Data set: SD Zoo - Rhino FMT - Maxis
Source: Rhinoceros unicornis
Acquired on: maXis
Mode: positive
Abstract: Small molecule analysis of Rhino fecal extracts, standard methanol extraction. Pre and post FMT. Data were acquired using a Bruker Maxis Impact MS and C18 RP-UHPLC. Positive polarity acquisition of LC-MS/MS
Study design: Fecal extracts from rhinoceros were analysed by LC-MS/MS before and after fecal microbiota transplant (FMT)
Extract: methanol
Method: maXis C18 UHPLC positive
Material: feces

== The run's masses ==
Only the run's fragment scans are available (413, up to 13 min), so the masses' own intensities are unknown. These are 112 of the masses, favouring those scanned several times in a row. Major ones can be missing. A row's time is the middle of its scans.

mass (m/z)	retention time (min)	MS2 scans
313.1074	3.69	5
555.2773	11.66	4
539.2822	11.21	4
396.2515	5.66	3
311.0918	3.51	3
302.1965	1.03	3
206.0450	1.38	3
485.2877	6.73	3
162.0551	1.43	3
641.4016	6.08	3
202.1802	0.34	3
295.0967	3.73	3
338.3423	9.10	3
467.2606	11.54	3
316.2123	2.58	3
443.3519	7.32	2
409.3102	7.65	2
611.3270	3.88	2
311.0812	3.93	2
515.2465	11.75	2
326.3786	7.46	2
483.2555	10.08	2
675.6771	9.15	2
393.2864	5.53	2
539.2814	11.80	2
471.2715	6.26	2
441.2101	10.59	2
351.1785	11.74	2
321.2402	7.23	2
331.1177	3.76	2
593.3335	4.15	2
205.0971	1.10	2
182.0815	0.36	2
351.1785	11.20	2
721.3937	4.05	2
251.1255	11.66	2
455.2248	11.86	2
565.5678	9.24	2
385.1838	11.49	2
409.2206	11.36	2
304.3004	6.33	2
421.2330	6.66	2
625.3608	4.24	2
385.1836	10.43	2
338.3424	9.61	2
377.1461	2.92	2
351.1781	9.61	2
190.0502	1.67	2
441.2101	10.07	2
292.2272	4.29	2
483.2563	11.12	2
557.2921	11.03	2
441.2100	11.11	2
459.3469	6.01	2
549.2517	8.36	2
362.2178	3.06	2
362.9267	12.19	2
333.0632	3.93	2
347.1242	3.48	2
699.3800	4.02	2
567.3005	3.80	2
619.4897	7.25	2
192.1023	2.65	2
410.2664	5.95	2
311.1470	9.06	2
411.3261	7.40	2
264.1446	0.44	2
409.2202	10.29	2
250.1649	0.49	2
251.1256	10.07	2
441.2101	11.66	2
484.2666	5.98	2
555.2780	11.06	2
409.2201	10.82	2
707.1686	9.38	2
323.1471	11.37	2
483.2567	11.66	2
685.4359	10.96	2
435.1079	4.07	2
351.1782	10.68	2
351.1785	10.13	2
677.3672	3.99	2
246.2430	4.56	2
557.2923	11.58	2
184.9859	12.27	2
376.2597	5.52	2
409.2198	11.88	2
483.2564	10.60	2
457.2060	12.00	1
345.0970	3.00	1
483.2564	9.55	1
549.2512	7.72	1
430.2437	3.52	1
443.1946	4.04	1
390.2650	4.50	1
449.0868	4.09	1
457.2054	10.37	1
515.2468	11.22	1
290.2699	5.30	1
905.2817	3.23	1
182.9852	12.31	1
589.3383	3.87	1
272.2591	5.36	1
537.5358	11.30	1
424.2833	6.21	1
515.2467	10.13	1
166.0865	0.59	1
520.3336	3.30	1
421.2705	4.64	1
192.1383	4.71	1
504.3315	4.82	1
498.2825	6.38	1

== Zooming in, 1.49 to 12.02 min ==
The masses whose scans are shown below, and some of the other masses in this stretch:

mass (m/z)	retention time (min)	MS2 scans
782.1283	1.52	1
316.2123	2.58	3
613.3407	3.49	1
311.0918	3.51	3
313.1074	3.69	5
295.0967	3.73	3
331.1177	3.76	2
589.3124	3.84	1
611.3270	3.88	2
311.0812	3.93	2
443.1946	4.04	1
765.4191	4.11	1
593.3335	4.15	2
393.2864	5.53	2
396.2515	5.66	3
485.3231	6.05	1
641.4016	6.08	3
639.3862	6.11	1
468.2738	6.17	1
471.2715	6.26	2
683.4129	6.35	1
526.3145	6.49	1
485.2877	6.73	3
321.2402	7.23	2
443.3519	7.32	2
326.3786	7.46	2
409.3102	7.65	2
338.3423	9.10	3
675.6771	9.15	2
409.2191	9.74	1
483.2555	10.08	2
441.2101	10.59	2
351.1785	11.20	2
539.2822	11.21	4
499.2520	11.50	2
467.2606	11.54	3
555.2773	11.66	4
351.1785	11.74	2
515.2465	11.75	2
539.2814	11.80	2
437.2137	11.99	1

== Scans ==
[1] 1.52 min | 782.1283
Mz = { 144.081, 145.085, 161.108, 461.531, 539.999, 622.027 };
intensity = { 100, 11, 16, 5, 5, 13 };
Small ions: 161.108 C10H13N2+, 144.081 C10H10N+. No formula scored well. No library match.

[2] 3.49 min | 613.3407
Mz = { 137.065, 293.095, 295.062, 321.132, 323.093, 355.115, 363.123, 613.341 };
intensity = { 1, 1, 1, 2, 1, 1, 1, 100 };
Tentative composition C26H54NaO14+. Another ion of the same compound would help confirm this.

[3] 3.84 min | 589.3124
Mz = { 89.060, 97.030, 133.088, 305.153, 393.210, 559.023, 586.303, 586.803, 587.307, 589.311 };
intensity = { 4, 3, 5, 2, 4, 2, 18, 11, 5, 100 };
Small ions: 89.060 C4H9O2+. No formula scored well. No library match.

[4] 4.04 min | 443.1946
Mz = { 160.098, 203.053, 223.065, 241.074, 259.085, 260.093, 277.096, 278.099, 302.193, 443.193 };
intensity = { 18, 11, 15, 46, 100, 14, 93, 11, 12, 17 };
Small ions: 160.098 C7H14NO3+. No formula scored well. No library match.

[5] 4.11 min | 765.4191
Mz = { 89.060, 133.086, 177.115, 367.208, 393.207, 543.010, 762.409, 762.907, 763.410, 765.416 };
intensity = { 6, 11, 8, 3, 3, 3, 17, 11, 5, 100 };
Small ions: 133.086 C6H13O3+, 89.060 C4H9O2+. No formula scored well. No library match.

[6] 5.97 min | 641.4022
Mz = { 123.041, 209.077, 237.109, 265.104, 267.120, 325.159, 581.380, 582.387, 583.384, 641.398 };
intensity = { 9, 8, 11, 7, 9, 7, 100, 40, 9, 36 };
Tentative composition C36H58NaO8+.
Peaks:
  267.120 C12H20NaO5+
  581.380 C34H54NaO6+ loss of C2H4O2
  641.398 C36H58NaO8+ precursor

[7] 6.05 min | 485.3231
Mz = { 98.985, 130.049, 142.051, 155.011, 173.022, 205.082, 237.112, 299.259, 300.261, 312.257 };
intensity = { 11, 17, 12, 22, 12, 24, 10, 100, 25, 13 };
Likely formula C25H44N2O7 ([M+H]+, ion C25H45N2O7+). This scan alone may not settle the call.
Peaks:
  205.082 C7H13N2O5+
  299.259 C18H35O3+ loss of C7H10N2O4

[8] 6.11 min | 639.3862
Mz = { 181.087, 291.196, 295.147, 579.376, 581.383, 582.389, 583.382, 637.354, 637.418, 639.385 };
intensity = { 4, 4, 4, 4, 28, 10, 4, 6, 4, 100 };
Tentative composition C36H56NaO8+.
Peaks:
  181.087 C10H13O3+
  291.196 C18H27O3+
  582.389 C34H55NaO6+•
  639.385 C36H56NaO8+ precursor
Structure candidates for C36H56O8 [M+Na]+, most likely first:
  COC(=O)C12CCC(C)C(C)(O)C1(C)C1=CC(OC(C)=O)C3C4(C)CC(OC(C)=O)C(O)C(C)(C)C4CCC3(C)C1(C)CC2, p=0.10
  Pouogenin B, CC(=O)OC(C=C(C)C(CC1C(C)=CCC(=O)C1(C)C)OC(C)=O)CC=C(C)CCC1C(C)(OC(C)=O)CCC(O)C1(C)C, p=0.05
  other, p=0.85

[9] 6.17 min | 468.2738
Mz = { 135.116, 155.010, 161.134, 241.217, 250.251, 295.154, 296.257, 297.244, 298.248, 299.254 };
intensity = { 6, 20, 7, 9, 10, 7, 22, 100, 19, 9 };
Small ions: 161.134 C12H17+, 135.116 C10H15+. No formula scored well. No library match.

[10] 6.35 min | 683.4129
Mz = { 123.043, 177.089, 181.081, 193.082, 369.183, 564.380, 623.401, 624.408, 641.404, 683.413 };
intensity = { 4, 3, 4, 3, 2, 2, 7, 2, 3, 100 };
Tentative composition C38H60NaO9+.
Peaks:
  177.089 C9H14NaO2+
  641.404 C36H58NaO8+ loss of C2H2O
  683.413 C38H60NaO9+ precursor

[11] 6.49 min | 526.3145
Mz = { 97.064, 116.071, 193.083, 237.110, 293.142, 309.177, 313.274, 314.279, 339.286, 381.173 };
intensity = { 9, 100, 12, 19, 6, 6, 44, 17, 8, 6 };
A weak lead: LPS 18:0, C24H48NO9P, [M+H]+.
Peaks:
  97.064 C6H9O+
  116.071 C5H10NO2+
  313.274 C19H37O3+

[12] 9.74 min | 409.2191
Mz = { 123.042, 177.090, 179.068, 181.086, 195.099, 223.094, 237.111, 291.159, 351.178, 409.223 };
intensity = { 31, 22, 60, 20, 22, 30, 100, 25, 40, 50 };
Tentative composition C20H34NaO7+. This scan alone may not settle the call.
Peaks:
  179.068 C8H12NaO3+
  181.086 C10H13O3+
  195.099 C9H16NaO3+
  223.094 C10H16NaO4+ loss of C10H18O3
  291.159 C17H23O4+
  351.178 C17H28NaO6+ loss of C3H6O
  409.223 C20H34NaO7+ precursor

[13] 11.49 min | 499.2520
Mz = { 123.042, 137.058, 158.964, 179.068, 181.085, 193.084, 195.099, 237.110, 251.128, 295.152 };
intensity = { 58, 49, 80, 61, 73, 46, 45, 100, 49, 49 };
Tentative composition C23H40NaO10+. This scan alone may not settle the call.
Peaks:
  137.058 C6H10NaO2+
  179.068 C8H12NaO3+
  181.085 C8H14NaO3+
  193.084 C9H14NaO3+
  195.099 C9H16NaO3+
  251.128 C14H19O4+
  295.152 C14H24NaO5+

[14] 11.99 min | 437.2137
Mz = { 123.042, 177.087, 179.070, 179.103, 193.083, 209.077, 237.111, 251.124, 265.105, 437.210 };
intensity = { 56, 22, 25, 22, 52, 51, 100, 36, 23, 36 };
Likely formula C21H34O8 ([M+Na]+, ion C21H34NaO8+).
Peaks:
  179.070 C10H11O3+
  193.083 C9H14NaO3+
  265.105 C12H18NaO5+ loss of C9H16O3

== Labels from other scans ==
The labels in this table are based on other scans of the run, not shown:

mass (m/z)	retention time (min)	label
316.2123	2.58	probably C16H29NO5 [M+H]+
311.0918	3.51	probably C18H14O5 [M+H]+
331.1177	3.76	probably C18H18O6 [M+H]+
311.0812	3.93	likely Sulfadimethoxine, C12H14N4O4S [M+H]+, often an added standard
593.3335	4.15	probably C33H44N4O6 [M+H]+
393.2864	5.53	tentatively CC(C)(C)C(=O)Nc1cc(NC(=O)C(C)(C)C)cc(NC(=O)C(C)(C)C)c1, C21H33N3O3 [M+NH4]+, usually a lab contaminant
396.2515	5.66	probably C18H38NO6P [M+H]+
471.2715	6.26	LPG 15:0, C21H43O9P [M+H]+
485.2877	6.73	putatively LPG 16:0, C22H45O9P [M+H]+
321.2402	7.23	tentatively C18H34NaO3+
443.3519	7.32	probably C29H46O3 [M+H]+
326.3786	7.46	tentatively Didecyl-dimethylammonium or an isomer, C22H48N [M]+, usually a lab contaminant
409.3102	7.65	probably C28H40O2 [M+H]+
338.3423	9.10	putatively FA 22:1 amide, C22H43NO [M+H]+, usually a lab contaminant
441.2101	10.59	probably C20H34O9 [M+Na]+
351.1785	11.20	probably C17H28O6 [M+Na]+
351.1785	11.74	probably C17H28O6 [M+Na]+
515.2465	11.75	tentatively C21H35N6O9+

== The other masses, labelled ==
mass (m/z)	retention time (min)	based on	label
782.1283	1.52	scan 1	unknown
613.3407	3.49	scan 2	tentatively C26H54NaO14+
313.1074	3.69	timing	probably [M+H-H2O]+ of the molecule that gives 331.1177 (C18H18O6)
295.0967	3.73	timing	probably [M+H-2H2O]+ of the molecule that gives 331.1177 (C18H18O6)
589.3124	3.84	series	likely an ethoxylated polymer, one of a series 44.026 Da apart in neutral mass
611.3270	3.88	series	likely an ethoxylated polymer, one of a series 44.026 Da apart in neutral mass
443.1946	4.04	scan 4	unknown
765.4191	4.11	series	likely an ethoxylated polymer, one of a series 44.026 Da apart in neutral mass
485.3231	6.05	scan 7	probably C25H44N2O7 [M+H]+
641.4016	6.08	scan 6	tentatively C36H58NaO8+
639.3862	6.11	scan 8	tentatively C36H56NaO8+
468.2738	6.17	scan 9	unknown
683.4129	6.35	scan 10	tentatively C38H60NaO9+
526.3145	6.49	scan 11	tentatively LPS 18:0, C24H48NO9P [M+H]+
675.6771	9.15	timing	probably [2M+H]+ of the molecule that gives 338.3423 (putatively FA 22:1 amide), usually a lab contaminant
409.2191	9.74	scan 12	tentatively C20H34NaO7+
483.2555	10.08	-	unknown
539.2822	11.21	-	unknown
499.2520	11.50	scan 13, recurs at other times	tentatively C23H40NaO10+ (perhaps background, or a peak's tail)
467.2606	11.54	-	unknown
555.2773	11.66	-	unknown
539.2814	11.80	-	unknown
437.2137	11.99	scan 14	probably C21H34O8 [M+Na]+

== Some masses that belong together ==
- At 3.76 min, 3 masses probably come from one molecule, C18H18O6: 331.1177 [M+H]+, 313.1074 [M+H-H2O]+ and 295.0967 [M+H-2H2O]+.
- At 9.10 min, 2 masses probably come from one molecule, putatively FA 22:1 amide (C22H43NO), usually a lab contaminant: 338.3423 [M+H]+ and 675.6771 [2M+H]+.